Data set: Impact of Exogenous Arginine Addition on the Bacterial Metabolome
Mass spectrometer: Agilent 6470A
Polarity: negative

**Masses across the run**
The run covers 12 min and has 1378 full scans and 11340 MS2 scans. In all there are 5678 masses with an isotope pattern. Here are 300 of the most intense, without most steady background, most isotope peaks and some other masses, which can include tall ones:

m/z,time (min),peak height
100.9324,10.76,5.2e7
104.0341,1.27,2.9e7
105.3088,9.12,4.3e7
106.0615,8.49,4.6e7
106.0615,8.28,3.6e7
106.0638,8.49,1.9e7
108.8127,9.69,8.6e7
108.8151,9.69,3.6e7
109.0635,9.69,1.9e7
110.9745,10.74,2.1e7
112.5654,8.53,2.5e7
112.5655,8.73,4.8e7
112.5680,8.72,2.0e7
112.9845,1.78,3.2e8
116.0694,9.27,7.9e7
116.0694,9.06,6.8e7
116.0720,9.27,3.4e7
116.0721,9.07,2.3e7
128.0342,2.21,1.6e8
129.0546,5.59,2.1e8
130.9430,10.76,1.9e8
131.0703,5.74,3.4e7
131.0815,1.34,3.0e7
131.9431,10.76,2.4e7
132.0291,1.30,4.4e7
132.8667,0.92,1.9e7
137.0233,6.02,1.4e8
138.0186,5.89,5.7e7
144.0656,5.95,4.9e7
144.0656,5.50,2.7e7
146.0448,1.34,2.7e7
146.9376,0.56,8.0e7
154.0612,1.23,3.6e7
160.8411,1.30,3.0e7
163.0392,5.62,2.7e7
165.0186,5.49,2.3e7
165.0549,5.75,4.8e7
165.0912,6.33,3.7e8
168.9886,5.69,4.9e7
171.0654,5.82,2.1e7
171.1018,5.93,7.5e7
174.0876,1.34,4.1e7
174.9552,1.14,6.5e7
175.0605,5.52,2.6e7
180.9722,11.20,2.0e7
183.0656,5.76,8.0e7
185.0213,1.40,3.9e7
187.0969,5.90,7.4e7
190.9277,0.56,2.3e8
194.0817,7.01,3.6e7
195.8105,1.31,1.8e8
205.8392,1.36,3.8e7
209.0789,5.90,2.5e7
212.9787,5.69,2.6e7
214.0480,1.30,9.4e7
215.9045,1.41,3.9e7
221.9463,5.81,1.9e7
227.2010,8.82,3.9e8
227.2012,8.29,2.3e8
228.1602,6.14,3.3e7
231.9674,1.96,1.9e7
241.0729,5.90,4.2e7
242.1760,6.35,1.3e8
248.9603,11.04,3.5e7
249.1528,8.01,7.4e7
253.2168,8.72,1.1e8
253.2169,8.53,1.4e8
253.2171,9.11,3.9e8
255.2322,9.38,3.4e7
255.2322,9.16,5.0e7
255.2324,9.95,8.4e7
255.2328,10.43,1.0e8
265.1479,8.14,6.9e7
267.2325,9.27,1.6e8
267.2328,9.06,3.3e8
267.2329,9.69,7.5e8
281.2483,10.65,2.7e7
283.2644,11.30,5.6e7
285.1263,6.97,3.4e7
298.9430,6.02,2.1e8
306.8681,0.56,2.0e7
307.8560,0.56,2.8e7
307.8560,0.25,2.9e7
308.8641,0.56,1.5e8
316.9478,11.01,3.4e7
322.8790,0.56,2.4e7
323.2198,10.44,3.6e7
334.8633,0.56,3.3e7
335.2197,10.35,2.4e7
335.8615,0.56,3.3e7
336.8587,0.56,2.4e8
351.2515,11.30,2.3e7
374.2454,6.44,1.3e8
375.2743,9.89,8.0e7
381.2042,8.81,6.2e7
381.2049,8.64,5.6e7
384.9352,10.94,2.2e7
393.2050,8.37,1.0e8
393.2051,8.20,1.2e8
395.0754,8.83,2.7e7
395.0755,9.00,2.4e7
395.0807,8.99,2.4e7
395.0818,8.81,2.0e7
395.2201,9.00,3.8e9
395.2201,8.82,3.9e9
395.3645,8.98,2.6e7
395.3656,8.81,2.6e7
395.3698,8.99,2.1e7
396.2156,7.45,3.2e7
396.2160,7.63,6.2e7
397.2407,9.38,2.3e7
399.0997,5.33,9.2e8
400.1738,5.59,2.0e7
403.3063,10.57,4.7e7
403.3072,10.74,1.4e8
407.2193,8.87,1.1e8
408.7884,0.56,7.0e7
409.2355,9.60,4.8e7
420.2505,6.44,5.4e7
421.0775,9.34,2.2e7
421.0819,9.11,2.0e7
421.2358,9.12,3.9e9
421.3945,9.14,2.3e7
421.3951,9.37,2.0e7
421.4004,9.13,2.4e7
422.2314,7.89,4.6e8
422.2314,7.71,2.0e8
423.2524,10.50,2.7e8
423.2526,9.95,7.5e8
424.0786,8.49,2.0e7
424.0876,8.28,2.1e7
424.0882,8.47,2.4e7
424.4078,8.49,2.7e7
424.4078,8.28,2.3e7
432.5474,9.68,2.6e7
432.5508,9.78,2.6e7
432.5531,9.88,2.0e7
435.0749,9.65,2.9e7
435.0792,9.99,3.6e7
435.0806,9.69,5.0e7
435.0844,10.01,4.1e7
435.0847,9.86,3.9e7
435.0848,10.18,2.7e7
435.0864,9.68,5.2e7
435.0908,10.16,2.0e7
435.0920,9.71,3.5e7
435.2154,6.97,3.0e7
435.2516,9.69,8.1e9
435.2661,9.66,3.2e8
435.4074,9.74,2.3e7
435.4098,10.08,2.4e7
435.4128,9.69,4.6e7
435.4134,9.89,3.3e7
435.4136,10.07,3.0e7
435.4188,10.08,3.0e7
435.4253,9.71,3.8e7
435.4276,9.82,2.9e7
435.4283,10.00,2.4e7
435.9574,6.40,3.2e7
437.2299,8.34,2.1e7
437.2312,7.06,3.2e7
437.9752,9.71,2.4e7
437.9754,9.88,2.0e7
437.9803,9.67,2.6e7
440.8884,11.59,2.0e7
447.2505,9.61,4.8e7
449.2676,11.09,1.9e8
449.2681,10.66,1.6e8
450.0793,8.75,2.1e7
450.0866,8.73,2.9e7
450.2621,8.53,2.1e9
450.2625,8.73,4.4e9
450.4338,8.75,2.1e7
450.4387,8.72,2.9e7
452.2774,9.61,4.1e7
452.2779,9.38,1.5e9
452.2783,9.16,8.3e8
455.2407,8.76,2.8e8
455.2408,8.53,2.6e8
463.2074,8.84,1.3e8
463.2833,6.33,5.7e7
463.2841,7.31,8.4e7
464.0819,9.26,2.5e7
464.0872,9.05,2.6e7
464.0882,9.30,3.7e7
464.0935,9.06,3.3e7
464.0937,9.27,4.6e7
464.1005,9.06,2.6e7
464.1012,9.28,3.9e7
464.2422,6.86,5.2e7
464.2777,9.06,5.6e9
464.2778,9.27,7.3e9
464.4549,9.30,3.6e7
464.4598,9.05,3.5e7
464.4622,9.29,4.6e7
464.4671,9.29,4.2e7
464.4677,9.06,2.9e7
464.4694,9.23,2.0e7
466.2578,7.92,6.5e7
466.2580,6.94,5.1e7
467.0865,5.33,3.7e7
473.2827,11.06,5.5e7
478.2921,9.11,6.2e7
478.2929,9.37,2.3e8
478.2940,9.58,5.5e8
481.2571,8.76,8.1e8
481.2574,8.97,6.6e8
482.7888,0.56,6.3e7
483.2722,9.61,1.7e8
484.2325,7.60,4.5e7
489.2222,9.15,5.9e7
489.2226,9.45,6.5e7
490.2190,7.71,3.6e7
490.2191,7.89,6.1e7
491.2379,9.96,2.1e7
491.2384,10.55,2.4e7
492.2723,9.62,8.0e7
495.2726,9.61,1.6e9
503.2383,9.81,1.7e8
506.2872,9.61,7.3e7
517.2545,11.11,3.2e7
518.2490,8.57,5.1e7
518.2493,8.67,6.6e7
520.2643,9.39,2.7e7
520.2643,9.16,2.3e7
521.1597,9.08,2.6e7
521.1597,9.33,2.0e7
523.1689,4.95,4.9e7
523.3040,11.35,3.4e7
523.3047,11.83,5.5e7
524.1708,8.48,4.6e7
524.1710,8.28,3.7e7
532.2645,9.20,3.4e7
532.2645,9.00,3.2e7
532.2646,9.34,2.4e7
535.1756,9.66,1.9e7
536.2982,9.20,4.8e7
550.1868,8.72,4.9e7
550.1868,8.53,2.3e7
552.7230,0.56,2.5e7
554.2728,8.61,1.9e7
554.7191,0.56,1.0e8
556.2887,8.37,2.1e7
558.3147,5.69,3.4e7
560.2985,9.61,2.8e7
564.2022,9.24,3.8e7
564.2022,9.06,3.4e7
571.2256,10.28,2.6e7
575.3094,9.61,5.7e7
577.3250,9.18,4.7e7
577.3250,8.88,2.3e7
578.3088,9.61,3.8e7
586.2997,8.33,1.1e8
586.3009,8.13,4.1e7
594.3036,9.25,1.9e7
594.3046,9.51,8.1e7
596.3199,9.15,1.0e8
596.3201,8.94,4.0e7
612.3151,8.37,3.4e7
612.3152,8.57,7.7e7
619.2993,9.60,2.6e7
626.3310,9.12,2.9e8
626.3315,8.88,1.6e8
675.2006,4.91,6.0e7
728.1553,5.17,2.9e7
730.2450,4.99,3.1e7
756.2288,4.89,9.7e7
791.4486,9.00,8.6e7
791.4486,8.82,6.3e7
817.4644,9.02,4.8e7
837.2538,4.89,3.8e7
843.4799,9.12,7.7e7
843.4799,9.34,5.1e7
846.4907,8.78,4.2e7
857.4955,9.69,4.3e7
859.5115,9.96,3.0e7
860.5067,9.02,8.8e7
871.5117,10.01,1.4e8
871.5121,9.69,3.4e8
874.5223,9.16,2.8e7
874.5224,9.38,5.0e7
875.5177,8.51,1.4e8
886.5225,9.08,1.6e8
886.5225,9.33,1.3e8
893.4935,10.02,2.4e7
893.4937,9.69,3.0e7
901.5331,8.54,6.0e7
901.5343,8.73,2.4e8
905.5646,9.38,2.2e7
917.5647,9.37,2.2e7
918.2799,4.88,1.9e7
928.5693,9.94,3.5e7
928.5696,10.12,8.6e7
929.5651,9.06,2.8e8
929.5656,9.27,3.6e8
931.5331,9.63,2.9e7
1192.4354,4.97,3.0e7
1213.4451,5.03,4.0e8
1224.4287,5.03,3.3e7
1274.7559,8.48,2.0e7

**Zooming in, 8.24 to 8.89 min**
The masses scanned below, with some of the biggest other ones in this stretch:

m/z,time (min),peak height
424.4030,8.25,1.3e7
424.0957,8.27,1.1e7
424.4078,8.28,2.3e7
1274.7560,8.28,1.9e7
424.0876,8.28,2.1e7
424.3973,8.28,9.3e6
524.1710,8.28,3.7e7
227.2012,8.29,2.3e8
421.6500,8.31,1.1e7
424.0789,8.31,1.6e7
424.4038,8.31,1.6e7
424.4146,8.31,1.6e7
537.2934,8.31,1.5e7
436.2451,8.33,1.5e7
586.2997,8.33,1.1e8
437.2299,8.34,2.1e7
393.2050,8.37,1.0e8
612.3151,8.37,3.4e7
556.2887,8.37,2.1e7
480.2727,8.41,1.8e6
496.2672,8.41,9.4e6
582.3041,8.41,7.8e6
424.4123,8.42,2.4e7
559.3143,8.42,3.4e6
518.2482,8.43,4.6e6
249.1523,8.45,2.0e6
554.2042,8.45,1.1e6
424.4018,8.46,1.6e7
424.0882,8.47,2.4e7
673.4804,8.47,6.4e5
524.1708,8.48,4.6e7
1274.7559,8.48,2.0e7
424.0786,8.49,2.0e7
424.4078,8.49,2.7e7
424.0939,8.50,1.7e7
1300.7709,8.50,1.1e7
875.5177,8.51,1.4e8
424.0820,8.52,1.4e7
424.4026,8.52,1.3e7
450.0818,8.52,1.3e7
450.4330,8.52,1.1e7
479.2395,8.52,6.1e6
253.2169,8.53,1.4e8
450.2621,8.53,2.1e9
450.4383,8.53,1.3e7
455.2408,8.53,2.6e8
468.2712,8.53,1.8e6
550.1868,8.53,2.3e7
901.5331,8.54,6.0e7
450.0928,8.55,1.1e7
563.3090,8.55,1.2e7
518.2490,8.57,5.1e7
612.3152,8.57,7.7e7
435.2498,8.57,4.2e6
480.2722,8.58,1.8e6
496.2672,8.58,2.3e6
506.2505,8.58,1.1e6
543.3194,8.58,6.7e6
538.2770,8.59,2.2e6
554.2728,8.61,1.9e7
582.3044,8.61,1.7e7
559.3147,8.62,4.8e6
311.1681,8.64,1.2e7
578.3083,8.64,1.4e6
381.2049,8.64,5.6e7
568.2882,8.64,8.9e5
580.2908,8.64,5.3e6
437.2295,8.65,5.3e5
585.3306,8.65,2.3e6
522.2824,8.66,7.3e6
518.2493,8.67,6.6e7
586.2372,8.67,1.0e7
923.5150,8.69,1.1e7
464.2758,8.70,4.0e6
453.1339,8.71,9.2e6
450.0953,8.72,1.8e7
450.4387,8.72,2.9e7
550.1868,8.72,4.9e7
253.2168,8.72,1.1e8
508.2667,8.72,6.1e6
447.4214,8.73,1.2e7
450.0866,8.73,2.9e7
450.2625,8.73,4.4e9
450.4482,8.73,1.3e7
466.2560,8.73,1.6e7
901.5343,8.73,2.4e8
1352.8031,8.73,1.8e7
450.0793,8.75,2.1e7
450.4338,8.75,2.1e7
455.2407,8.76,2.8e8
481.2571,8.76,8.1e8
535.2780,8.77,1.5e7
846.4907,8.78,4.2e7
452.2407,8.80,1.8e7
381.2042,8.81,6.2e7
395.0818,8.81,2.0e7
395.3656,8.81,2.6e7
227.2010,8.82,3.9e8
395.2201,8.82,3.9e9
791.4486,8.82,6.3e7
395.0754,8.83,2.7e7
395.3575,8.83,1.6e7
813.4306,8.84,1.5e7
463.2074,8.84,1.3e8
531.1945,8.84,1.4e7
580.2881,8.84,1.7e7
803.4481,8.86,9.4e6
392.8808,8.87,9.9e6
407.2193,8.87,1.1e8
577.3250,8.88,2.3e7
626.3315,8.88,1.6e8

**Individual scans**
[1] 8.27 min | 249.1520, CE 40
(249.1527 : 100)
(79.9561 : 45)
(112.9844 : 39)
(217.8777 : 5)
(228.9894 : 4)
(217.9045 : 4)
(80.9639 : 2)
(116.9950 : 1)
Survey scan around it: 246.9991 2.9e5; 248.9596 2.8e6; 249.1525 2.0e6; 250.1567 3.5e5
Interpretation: Likely 1-dodecanesulfonic acid, CCCCCCCCCCCCS(=O)(=O)O or a close isomer (C12H26O3S, [M-H]-). Confidence 0.71. Likely class: Organic sulfonic acids and derivatives. The spectrum may be mixed.

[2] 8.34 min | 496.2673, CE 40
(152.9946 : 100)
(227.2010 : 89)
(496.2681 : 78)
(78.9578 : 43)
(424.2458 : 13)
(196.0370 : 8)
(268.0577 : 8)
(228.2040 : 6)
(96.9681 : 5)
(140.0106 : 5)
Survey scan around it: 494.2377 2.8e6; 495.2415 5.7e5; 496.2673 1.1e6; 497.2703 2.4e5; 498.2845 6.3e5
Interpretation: Composition C22H43NO9P-; not identified further. Confidence 0.98.
Fragment ions:
  78.9578 O3P-
  96.9681 H2O4P-
  140.0106 C2H7NO4P-
  152.9946 C3H6O5P-
  196.0370 C5H11NO5P-
  227.2010 C14H27O2-
  268.0577 C8H15NO7P-
  424.2458 C19H39NO7P- (C3H4O2 lost)
  496.2681 precursor

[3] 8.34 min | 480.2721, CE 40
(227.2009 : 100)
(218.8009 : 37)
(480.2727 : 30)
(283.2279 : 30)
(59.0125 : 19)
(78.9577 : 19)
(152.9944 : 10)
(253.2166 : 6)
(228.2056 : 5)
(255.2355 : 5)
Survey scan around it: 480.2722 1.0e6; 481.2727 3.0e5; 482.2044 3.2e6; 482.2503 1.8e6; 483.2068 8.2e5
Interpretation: Likely formula C22H44NO8P ([M-H]-, ion C22H43NO8P-). Confidence 0.93. Likely class: Glycerophospholipids.
Fragment ions:
  59.0125 C2H3O2-
  78.9577 O3P-
  152.9944 C3H6O5P-
  227.2009 C14H27O2-
  253.2166 C16H29O2-
  283.2279 C17H31O3-
  480.2727 precursor

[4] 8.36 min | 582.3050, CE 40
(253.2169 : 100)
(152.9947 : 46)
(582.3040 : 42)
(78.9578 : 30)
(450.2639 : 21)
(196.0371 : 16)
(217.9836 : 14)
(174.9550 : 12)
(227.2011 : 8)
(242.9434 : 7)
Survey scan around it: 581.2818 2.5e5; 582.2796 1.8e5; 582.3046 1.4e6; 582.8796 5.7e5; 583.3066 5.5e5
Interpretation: Best ion formula, uncertain: C26H49NO11P-. Confidence 0.84. Likely class: Glycerophospholipids.
Fragment ions:
  78.9578 O3P-
  152.9947 C3H6O5P-
  196.0371 C5H11NO5P-
  217.9836 C6H5NO6P-
  227.2011 C14H27O2-
  253.2169 C16H29O2-
  582.3040 precursor

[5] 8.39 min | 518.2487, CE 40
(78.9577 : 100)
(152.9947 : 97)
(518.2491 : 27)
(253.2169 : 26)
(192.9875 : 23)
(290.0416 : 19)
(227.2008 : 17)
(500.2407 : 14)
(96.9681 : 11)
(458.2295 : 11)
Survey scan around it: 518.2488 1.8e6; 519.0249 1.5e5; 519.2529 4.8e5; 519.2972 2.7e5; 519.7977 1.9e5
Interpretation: A weak lead: LPS 16:0, C22H44NO9P, [M+Na-2H]-. Another ion of the same compound would help confirm this. Confidence 0.66.
Fragment ions:
  78.9577 O3P-
  96.9681 H2O4P-
  192.9875 C3H7NaO6P-
  227.2008 C14H27O2-
  253.2169 C16H29O2-
  458.2295 C22H37NO7P-
  518.2491 precursor

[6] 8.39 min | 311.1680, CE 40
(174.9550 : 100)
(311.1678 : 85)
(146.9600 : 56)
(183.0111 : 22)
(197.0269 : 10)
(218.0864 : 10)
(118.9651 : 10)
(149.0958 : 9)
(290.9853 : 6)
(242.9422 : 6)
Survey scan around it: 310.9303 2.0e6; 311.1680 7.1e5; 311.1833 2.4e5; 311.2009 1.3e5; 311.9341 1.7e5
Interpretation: Best ion formula, uncertain: C17H27O3S-. This spectrum alone may not be enough to confirm it. Much of the strong signal is not assigned to this ion. The spectrum may be mixed.

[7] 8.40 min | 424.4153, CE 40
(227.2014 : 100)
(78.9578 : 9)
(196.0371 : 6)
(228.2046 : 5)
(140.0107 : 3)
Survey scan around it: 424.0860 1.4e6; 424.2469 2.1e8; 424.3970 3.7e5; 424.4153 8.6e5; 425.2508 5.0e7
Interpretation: Ranked ion formulas (unconfirmed): C27H54NO2-, score 0.75. Top candidate: [M-H]- of C27H55NO2. The spectrum may be mixed.

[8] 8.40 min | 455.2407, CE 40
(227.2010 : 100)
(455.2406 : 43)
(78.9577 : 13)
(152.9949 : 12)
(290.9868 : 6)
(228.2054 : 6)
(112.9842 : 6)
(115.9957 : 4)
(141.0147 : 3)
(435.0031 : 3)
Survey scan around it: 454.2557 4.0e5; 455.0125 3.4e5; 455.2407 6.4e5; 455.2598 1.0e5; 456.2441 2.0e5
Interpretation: A weak lead: LPG 14:0, C20H41O9P, [M-H]-. This scan alone may not settle the call. Confidence 0.69.
Fragment ions:
  78.9577 O3P-
  152.9949 C3H6O5P-
  227.2010 C14H27O2-
  455.2406 precursor

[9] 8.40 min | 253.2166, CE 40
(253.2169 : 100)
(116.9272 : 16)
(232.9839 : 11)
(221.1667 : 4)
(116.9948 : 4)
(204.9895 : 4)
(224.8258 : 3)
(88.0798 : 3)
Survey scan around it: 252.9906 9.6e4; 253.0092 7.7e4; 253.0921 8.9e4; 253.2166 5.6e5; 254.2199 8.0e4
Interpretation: Best ion formula, uncertain: C16H29O2-. Possibly formed in the source.

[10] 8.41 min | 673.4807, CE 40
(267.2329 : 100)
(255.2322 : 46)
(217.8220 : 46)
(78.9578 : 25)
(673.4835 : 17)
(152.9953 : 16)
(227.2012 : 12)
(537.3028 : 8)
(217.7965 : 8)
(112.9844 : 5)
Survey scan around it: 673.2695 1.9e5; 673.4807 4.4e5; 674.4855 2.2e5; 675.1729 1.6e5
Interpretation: Likely formula C37H71O8P ([M-H]-, ion C37H70O8P-). Confidence 0.93. Likely class: Glycerophospholipids.
Ranked candidates for C37H71O8P [M-H]-:
  CCCCCCCC=CCCCCCCCC(=O)OC(COC(=O)CCCCCCCCCCCCCCC)COP(=O)(O)OC (0.16)
  not listed (0.84)
Fragment ions:
  78.9578 O3P-
  152.9953 C3H6O5P-
  227.2012 C14H27O2-
  255.2322 C16H31O2-
  267.2329 C17H31O2-
  673.4835 precursor

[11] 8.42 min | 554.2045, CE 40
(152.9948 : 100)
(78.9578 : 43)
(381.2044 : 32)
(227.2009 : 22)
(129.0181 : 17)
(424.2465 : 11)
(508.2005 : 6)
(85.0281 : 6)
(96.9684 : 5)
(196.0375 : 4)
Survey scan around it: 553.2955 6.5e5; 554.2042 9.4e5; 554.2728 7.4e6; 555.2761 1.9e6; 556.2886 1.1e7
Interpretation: Ranked ion formulas (unconfirmed): C26H38NO8P2-, score 0.13. The spectrum may be mixed.

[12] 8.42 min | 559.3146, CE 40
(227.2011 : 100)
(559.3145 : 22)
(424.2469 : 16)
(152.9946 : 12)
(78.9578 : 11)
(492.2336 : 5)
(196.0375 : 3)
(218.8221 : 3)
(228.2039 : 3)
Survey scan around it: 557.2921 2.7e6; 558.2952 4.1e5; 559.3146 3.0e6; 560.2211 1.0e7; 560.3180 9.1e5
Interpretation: Ranked ion formulas (unconfirmed): C27H48N2O8P-, score 0.11.

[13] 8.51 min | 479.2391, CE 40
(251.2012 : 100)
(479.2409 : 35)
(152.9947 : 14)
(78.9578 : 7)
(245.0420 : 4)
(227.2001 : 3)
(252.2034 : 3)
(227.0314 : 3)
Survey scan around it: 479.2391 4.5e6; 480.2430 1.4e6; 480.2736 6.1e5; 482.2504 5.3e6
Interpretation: Level 3: LPG 16:2 | C22H41O9P | [M-H]-.
Fragment ions:
  78.9578 O3P-
  152.9947 C3H6O5P-
  251.2012 C16H27O2-
  479.2409 precursor

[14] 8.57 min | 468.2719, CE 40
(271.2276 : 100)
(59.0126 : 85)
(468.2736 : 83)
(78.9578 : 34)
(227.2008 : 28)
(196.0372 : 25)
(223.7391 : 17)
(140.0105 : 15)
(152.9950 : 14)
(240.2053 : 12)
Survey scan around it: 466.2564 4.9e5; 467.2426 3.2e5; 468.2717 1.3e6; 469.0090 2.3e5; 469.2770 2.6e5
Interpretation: Composition C21H43NO8P-; not identified further. Confidence 0.93. Likely class: Glycerophospholipids.
Fragment ions:
  59.0126 C2H3O2-
  78.9578 O3P-
  140.0105 C2H7NO4P-
  152.9950 C3H6O5P-
  196.0372 C5H11NO5P-
  227.2008 C14H27O2-
  271.2276 C16H31O3-
  468.2736 precursor

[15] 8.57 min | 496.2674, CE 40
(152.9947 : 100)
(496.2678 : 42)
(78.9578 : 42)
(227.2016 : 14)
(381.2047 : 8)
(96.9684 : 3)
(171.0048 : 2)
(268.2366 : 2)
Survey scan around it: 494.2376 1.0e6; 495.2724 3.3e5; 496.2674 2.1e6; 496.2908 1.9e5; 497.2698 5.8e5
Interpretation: Composition C22H43NO9P-; not identified further. Confidence 0.98. Likely class: Glycerophospholipids.
Fragment ions:
  78.9578 O3P-
  152.9947 C3H6O5P-
  227.2016 C14H27O2-
  496.2678 precursor

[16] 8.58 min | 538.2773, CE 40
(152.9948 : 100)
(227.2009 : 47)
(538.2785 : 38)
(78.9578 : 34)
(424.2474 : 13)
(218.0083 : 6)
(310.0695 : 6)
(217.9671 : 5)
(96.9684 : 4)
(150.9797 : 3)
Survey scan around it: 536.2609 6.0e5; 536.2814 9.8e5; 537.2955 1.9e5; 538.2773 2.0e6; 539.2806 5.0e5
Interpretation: Composition C24H45NO10P-; not identified further. Confidence 0.99. Likely class: Glycerophospholipids.
Fragment ions:
  78.9578 O3P-
  96.9684 H2O4P-
  152.9948 C3H6O5P-
  227.2009 C14H27O2-
  310.0695 C10H17NO8P-
  538.2785 precursor

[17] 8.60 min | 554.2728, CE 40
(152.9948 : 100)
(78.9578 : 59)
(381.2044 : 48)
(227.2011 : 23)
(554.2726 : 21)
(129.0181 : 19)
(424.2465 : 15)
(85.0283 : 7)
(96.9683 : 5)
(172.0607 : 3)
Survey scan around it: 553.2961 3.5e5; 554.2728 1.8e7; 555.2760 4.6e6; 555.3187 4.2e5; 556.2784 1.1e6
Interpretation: Likely formula C24H46NO11P ([M-H]-, ion C24H45NO11P-). Confidence 0.99. Likely class: Glycerophospholipids.
Fragment ions:
  78.9578 O3P-
  85.0283 C4H5O2-
  96.9683 H2O4P-
  129.0181 C5H5O4-
  152.9948 C3H6O5P-
  227.2011 C14H27O2-
  381.2044 C17H34O7P-
  424.2465 C19H39NO7P-
  554.2726 precursor

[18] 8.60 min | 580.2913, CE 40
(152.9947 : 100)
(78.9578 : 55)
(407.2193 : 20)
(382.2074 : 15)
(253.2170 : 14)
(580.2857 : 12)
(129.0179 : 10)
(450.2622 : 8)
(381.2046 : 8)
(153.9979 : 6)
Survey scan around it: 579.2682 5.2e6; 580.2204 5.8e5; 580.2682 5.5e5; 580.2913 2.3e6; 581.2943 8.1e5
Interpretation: Likely formula C26H48NO11P ([M-H]-, ion C26H47NO11P-). Confidence 0.94. Likely class: Glycerophospholipids.
Fragment ions:
  78.9578 O3P-
  129.0179 C5H5O4-
  152.9947 C3H6O5P-
  253.2170 C16H29O2-
  407.2193 C19H36O7P-
  450.2622 C21H41NO7P-
  580.2857 precursor

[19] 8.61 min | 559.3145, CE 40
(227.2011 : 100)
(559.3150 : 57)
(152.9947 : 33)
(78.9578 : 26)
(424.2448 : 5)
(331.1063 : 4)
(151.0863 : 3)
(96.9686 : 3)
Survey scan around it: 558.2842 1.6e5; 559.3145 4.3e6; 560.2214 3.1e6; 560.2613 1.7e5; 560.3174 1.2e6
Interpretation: Ranked ion formulas (unconfirmed): C27H48N2O8P-, score 0.14.

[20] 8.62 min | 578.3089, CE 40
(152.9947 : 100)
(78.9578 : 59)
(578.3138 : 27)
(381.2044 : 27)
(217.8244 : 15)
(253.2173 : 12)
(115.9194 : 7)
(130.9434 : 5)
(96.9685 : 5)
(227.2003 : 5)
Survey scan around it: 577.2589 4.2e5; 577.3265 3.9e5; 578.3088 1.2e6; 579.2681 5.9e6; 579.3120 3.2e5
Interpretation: Likely formula C27H50NO10P ([M-H]-, ion C27H49NO10P-). Confidence 0.89. Likely class: Glycerophospholipids.
Ranked candidates for C27H50NO10P [M-H]-:
  CCCCCCC=CCCCCCCCC(=O)OCC(O)COP(=O)(O)OCC(NC(=O)CCCC)C(=O)O (0.09)
  CCC=CCCC(=O)NC(COP(=O)(O)OCC(O)COC(=O)CCCCCCCCCCCCC)C(=O)O (in silico) (0.03)
  not listed (0.88)
Fragment ions:
  78.9578 O3P-
  96.9685 H2O4P-
  152.9947 C3H6O5P-
  227.2003 C14H27O2-
  253.2173 C16H29O2-

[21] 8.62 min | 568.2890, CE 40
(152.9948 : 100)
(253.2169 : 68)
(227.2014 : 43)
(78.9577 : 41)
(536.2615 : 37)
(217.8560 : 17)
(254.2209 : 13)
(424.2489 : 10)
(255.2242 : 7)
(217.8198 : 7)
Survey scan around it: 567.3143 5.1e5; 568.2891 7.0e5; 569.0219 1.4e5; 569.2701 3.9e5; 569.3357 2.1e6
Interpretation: Composition C25H47NO11P-; not identified further. Confidence 0.97. Likely class: Glycerophospholipids.
Fragment ions:
  78.9577 O3P-
  152.9948 C3H6O5P-
  227.2014 C14H27O2-
  253.2169 C16H29O2-
  536.2615 C24H43NO10P- (CH4O lost)

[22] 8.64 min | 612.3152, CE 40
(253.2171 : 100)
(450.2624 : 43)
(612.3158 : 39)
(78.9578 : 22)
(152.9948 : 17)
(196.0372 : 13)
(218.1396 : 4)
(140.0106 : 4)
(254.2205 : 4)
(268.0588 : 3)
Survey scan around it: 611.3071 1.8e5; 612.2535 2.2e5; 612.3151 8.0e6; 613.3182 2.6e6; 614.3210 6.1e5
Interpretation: Composition C27H51NO12P-; not identified further. Confidence 0.99.
Fragment ions:
  78.9578 O3P-
  140.0106 C2H7NO4P-
  152.9948 C3H6O5P-
  196.0372 C5H11NO5P-
  218.1396 C10H20NO4-
  253.2171 C16H29O2-
  450.2624 C21H41NO7P-
  612.3158 precursor

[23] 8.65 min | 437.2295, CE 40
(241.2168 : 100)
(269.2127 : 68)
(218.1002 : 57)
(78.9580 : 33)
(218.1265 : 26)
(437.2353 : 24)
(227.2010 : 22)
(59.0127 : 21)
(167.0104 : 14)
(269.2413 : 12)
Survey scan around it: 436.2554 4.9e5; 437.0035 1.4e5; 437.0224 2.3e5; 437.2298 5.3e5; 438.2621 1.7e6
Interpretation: A weak lead: LPG 14:0, C20H41O9P, [M-H-H2O]-. Another ion of the same compound would help confirm this. Confidence 0.52.
Fragment ions:
  59.0127 C2H3O2-
  78.9580 O3P-
  167.0104 C4H8O5P-
  227.2010 C14H27O2-
  241.2168 C15H29O2-

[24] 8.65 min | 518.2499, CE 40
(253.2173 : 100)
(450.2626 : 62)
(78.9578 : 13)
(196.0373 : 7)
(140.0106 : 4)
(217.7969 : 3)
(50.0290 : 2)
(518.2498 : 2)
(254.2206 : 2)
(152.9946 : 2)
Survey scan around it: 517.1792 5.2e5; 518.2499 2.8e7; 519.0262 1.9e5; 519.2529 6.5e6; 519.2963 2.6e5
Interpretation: Ranked ion formulas (unconfirmed): C24H41NO9P-, score 0.63. Top candidate: [M-H]- of C24H42NO9P. Under C24H41NO9P-: assigned product ions: 253.2173 C16H29O2-, 196.0373 C5H11NO5P-, 78.9578 O3P-.

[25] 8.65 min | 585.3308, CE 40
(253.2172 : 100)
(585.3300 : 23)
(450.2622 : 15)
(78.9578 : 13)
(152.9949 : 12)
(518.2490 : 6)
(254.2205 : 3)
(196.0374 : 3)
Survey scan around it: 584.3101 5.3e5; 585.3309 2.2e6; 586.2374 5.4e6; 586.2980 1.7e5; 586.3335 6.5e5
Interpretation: Ranked ion formulas (unconfirmed): C29H50N2O8P-, score 0.26.

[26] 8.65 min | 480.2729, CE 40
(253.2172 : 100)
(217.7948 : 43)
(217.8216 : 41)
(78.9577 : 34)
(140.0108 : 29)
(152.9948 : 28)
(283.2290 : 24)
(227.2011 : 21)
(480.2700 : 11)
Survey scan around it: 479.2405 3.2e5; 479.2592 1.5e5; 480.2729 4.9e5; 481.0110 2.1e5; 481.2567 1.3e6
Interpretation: A weak lead: PE 17:0, C22H44NO8P, [M-H]-. Confidence 0.55.
Fragment ions:
  78.9577 O3P-
  140.0108 C2H7NO4P-
  152.9948 C3H6O5P-
  227.2011 C14H27O2-
  253.2172 C16H29O2-
  283.2290 C20H29N-•
  480.2700 precursor

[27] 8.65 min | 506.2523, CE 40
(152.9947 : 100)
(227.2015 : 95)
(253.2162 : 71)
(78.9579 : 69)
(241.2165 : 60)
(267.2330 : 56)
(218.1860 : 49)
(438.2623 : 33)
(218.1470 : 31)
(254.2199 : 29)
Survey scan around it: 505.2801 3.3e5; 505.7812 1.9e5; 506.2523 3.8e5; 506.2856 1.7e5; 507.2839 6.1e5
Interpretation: Best ion formula, uncertain: C23H41NO9P-. Another ion of the same compound would help confirm this. Confidence 0.84.
Fragment ions:
  78.9579 O3P-
  152.9947 C3H6O5P-
  227.2015 C14H27O2-
  241.2165 C15H29O2-
  253.2162 C16H29O2-
  267.2330 C17H31O2-

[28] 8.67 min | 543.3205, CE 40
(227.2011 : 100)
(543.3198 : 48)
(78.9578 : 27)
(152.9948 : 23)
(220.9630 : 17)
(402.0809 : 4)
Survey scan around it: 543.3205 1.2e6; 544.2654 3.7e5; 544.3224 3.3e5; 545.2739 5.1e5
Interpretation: Ranked ion formulas (unconfirmed): C25H53O8P2-, score 0.62. Under C25H53O8P2-: assigned product ions: 227.2011 C14H27O2-, 152.9948 C3H6O5P-, 78.9578 O3P-.

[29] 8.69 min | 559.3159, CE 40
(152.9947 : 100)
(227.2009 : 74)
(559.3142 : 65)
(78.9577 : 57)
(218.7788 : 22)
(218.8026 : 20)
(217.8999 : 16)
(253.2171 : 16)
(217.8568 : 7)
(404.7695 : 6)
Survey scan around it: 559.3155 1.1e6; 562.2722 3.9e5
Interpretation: Ranked ion formulas (unconfirmed): C25H53O9P2-, score 0.43; C32H48O6P-, score 0.08.

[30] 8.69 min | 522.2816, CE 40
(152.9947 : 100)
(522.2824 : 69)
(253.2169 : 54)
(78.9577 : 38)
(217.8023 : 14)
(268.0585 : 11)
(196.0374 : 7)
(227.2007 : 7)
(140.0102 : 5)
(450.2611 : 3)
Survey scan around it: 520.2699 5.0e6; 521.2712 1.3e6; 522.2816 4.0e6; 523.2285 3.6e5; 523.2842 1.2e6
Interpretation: [M-H]- of LPS 18:1, C24H46NO9P. Confidence 0.91.
Fragment ions:
  78.9577 O3P-
  140.0102 C2H7NO4P-
  152.9947 C3H6O5P-
  196.0374 C5H11NO5P-
  227.2007 C14H27O2-
  253.2169 C16H29O2-
  522.2824 precursor

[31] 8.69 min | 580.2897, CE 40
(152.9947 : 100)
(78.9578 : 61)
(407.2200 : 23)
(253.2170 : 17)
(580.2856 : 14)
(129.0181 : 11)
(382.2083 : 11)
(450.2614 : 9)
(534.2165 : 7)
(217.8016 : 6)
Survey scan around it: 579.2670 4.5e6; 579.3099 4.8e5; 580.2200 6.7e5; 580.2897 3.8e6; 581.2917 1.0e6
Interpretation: Likely formula C26H48NO11P ([M-H]-, ion C26H47NO11P-). Confidence 0.94. Likely class: Glycerophospholipids.
Fragment ions:
  78.9578 O3P-
  129.0181 C5H5O4-
  152.9947 C3H6O5P-
  253.2170 C16H29O2-
  407.2200 C19H36O7P-
  450.2614 C21H41NO7P-
  580.2856 precursor

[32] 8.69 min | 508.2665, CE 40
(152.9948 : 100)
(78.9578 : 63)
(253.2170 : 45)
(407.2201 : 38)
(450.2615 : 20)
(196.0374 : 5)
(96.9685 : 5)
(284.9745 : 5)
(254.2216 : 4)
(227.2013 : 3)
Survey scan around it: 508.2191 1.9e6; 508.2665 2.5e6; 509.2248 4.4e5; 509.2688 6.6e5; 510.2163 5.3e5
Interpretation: Composition C23H43NO9P-; not identified further. Confidence 1.00. Likely class: Glycerophospholipids.
Fragment ions:
  78.9578 O3P-
  96.9685 H2O4P-
  152.9948 C3H6O5P-
  196.0374 C5H11NO5P-
  253.2170 C16H29O2-
  450.2615 C21H41NO7P- (C2H2O2 lost)

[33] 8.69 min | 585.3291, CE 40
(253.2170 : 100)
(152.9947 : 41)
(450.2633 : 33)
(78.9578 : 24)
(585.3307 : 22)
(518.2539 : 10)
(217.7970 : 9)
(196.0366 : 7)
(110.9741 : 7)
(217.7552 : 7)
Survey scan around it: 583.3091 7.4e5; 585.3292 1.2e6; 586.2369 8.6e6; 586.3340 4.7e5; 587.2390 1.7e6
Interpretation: Ranked ion formulas (unconfirmed): C29H50N2O8P-, score 0.12.

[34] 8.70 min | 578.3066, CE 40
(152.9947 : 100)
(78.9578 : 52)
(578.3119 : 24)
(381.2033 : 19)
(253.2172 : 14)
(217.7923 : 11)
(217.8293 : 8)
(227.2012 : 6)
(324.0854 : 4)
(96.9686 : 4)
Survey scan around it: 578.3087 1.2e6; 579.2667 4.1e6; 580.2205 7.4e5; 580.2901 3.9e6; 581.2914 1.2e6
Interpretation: Likely formula C27H50NO10P ([M-H]-, ion C27H49NO10P-). Confidence 0.88. Likely class: Glycerophospholipids.
Ranked candidates for C27H50NO10P [M-H]-:
  CCCCCCC=CCCCCCCCC(=O)OCC(O)COP(=O)(O)OCC(NC(=O)CCCC)C(=O)O (0.09)
  CCC=CCCC(=O)NC(COP(=O)(O)OCC(O)COC(=O)CCCCCCCCCCCCC)C(=O)O (in silico) (0.03)
  not listed (0.88)
Fragment ions:
  78.9578 O3P-
  152.9947 C3H6O5P-
  227.2012 C14H27O2-
  253.2172 C16H29O2-
  324.0854 C11H19NO8P-
  578.3119 precursor

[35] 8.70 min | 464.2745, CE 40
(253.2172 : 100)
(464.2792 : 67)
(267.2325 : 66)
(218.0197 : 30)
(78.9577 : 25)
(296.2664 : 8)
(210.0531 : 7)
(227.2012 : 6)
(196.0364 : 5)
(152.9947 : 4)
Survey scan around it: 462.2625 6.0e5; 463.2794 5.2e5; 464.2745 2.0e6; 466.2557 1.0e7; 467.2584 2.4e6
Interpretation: Ranked ion formulas (unconfirmed): C22H43NO7P-, score 0.33. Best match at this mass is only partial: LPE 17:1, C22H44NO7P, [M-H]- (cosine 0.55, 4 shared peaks).

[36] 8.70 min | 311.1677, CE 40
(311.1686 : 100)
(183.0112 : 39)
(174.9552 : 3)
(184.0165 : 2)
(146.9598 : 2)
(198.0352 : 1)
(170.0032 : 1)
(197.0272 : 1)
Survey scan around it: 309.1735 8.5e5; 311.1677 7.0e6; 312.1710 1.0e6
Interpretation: Likely formula C17H28O3S ([M-H]-, ion C17H27O3S-). Confidence 0.98. Likely class: Benzene and substituted derivatives.
Ranked candidates for C17H28O3S [M-H]-:
  4-undecan-3-ylbenzenesulfonic acid, CCCCCCCCC(CC)c1ccc(S(=O)(=O)O)cc1 (0.13)
  4-undecan-6-ylbenzenesulfonic acid, CCCCCC(CCCCC)c1ccc(S(=O)(=O)O)cc1 (0.11)
  C11-LAS, CCCCCCC(CCCC)c1ccc(S(=O)(=O)O)cc1 (0.07)
  4-undecan-2-ylbenzenesulfonic acid, CCCCCCCCCC(C)c1ccc(S(=O)(=O)O)cc1 (0.07)
  not listed (0.62)
Fragment ions:
  183.0112 C8H7O3S-
  311.1686 precursor

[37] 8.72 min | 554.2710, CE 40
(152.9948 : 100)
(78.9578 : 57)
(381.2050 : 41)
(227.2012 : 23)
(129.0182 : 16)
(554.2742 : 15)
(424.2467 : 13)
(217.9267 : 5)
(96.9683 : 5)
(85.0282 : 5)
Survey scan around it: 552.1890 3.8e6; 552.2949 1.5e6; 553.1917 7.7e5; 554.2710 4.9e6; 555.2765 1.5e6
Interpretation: Composition C24H45NO11P-; not identified further. Confidence 0.99. Likely class: Glycerophospholipids.
Fragment ions:
  78.9578 O3P-
  85.0282 C4H5O2-
  96.9683 H2O4P-
  129.0182 C5H5O4-
  152.9948 C3H6O5P-
  227.2012 C14H27O2-
  424.2467 C19H39NO7P-
  554.2742 precursor

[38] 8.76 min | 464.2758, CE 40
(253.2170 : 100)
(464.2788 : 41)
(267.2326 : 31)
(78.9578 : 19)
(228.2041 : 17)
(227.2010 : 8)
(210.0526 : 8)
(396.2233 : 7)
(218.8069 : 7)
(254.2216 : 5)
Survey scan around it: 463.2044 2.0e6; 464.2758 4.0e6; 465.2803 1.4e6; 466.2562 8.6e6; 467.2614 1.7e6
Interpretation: Lipid: LPE 17:1 (C22H44NO7P, [M-H]-).
Fragment ions:
  78.9578 O3P-
  210.0526 C6H13NO5P-
  227.2010 C14H27O2-
  253.2170 C16H29O2-
  267.2326 C17H31O2-
  464.2788 precursor

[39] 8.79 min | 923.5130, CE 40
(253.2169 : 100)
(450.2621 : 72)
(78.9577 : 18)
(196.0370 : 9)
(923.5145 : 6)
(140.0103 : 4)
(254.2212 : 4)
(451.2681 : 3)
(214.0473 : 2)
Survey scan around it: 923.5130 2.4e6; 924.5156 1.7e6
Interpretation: Best ion formula, uncertain: C42H82N2NaO14P2-. Another ion of the same compound would help confirm this. Confidence 0.84.
Fragment ions:
  78.9577 O3P-
  253.2169 C16H29O2-
  923.5145 precursor

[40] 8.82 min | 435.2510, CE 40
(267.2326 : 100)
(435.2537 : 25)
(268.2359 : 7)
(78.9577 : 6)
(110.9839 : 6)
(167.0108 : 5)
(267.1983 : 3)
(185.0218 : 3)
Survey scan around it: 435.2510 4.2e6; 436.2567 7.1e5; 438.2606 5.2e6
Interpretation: [M-H]- of LPA 18:1, C21H41O7P. Confidence 0.94.
Fragment ions:
  78.9577 O3P-
  110.9839 CH4O4P-
  167.0108 C4H8O5P-
  267.2326 C17H31O2-
  435.2537 precursor

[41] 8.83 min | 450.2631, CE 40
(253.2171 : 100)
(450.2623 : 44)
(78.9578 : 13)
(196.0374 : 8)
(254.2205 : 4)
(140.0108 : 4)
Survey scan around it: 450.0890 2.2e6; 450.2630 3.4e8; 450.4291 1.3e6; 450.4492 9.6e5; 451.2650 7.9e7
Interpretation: Fragments are those of a lysophosphatidylethanolamine. Mass fits LPE 16:1, C21H42NO7P, as [M-H]-.
Fragment ions:
  78.9578 O3P-
  196.0374 C5H11NO5P-
  253.2171 C16H29O2-
  450.2623 precursor

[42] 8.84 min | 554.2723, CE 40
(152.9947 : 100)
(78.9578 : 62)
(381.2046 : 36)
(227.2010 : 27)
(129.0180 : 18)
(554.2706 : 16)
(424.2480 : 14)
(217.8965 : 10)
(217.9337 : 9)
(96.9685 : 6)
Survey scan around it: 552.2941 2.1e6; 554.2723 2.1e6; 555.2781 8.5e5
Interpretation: Composition C24H45NO11P-; not identified further. Confidence 0.99.
Fragment ions:
  78.9578 O3P-
  96.9685 H2O4P-
  129.0180 C5H5O4-
  152.9947 C3H6O5P-
  217.9337 CHNO10P-
  227.2010 C14H27O2-
  381.2046 C17H34O7P-
  554.2706 precursor

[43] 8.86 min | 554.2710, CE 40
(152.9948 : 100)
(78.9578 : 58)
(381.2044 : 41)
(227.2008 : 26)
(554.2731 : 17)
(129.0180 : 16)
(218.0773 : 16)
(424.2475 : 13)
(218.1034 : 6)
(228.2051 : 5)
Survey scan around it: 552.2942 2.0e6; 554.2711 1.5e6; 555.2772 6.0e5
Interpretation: Composition C24H45NO11P-; not identified further. Confidence 0.99.
Fragment ions:
  78.9578 O3P-
  129.0180 C5H5O4-
  152.9948 C3H6O5P-
  218.0773 C5H17NO6P-
  218.1034 C9H16NO5-
  227.2008 C14H27O2-
  381.2044 C17H34O7P-
  554.2731 precursor

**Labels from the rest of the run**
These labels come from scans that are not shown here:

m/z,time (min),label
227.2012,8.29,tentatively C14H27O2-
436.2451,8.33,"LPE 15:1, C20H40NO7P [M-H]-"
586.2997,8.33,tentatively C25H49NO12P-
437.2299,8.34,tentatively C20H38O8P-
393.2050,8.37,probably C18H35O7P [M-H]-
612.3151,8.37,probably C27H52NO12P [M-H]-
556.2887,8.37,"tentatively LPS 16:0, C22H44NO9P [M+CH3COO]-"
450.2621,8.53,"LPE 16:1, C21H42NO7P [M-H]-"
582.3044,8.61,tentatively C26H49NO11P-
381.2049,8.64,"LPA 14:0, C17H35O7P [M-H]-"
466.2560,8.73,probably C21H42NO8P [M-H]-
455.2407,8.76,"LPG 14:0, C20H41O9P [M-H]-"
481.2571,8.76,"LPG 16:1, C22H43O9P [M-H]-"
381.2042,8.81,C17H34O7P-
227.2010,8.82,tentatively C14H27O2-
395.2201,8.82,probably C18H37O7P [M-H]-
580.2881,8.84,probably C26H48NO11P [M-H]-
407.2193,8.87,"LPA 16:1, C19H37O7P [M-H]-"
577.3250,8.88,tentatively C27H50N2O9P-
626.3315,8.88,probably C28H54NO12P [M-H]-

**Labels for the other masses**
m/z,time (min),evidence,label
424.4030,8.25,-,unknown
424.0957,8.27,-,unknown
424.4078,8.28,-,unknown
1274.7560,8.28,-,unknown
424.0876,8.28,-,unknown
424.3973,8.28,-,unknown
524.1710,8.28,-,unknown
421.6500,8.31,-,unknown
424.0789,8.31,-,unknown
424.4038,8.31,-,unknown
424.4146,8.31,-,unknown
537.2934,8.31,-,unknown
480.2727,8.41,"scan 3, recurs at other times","probably C22H44NO8P [M-H]- (perhaps background, or a peak's tail)"
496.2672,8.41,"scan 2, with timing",probably [M-H]- of the molecule that gives 518.2482 (tentatively LPS 16:0)
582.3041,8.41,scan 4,tentatively C26H49NO11P-
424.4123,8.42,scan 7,unknown
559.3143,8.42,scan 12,unknown
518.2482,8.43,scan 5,"tentatively LPS 16:0, C22H44NO9P [M+Na-2H]-"
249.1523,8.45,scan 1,"likely 1-dodecanesulfonic acid or an isomer, C12H26O3S [M-H]- (the spectrum may be mixed), usually a lab contaminant"
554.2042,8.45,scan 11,unknown
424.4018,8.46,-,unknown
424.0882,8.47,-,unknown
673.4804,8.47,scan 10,probably C37H71O8P [M-H]-
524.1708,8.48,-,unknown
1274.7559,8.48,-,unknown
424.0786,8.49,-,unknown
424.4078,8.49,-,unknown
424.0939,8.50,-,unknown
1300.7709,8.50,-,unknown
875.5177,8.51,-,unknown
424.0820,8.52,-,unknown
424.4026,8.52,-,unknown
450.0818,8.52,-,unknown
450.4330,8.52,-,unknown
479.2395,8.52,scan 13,"LPG 16:2, C22H41O9P [M-H]-"
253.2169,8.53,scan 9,tentatively C16H29O2-
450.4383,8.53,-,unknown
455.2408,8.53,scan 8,"tentatively LPG 14:0, C20H41O9P [M-H]-"
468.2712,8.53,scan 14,C21H43NO8P-
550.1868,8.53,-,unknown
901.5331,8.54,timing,probably [2M-H]- of the molecule that gives 450.2621 (LPE 16:1)
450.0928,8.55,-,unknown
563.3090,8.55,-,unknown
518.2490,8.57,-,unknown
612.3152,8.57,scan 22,C27H51NO12P-
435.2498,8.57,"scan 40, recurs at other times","LPA 18:1, C21H41O7P [M-H]- (perhaps background, or a peak's tail)"
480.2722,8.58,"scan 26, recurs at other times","tentatively PE 17:0, C22H44NO8P [M-H]- (perhaps background, or a peak's tail)"
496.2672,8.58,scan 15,C22H43NO9P-
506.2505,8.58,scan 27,tentatively C23H41NO9P-
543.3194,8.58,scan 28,unknown
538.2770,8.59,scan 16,C24H45NO10P-
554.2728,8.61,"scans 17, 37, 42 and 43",probably C24H46NO11P [M-H]-
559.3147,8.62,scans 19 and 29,unknown
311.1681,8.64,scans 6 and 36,probably C17H28O3S [M-H]-
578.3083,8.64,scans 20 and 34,probably C27H50NO10P [M-H]-
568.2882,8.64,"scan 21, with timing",probably [M+HCOO]- of the molecule that gives 522.2824 (LPS 18:1)
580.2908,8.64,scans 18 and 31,probably C26H48NO11P [M-H]-
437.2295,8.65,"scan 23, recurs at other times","tentatively LPG 14:0, C20H41O9P [M-H-H2O]- (perhaps background, or a peak's tail)"
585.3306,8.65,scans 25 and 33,unknown
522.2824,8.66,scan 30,"LPS 18:1, C24H46NO9P [M-H]-"
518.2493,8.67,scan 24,unknown
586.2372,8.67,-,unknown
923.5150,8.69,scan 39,tentatively C42H82N2NaO14P2-
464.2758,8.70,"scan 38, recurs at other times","LPE 17:1, C22H44NO7P [M-H]- (perhaps background, or a peak's tail)"
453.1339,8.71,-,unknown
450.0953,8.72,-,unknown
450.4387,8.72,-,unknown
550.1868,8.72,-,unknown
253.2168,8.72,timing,probably an in-source fragment of the molecule that gives 450.2625 (LPE 16:1)
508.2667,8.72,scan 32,C23H43NO9P-
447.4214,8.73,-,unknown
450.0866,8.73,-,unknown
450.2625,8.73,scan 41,"LPE 16:1, C21H42NO7P [M-H]-"
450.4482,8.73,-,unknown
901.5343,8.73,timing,probably [2M-H]- of the molecule that gives 450.2625 (LPE 16:1)
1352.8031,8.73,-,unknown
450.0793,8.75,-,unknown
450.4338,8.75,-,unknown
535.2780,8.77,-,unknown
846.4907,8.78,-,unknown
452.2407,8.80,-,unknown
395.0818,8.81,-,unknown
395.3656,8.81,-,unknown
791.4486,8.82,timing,probably [2M-H]- of the molecule that gives 395.2201 (C18H37O7P)
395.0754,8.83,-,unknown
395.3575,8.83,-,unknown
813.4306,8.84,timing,probably [2M+Na-2H]- of the molecule that gives 395.2201 (C18H37O7P)
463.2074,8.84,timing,probably [M-H+HCOONa]- of the molecule that gives 395.2201 (C18H37O7P)
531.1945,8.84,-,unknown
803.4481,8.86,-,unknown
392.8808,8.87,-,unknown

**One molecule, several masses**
- At 8.43 min, 2 masses probably come from one molecule, tentatively LPS 16:0 (C22H44NO9P): 518.2482 [M+Na-2H]- and 496.2672 [M-H]-.
- At 8.53 min, 2 masses probably come from one molecule, LPE 16:1 (C21H42NO7P): 450.2621 [M-H]- and 901.5331 [2M-H]-.
- At 8.66 min, 2 masses probably come from one molecule, LPS 18:1 (C24H46NO9P): 522.2824 [M-H]- and 568.2882 [M+HCOO]-.
- At 8.73 min, 3 masses probably come from one molecule, LPE 16:1 (C21H42NO7P): 450.2625 [M-H]-, 901.5343 [2M-H]- and 253.2168 fragment.
- At 8.82 min, 4 masses probably come from one molecule, C18H37O7P: 395.2201 [M-H]-, 463.2074 [M-H+HCOONa]-, 791.4486 [2M-H]- and 813.4306 [2M+Na-2H]-.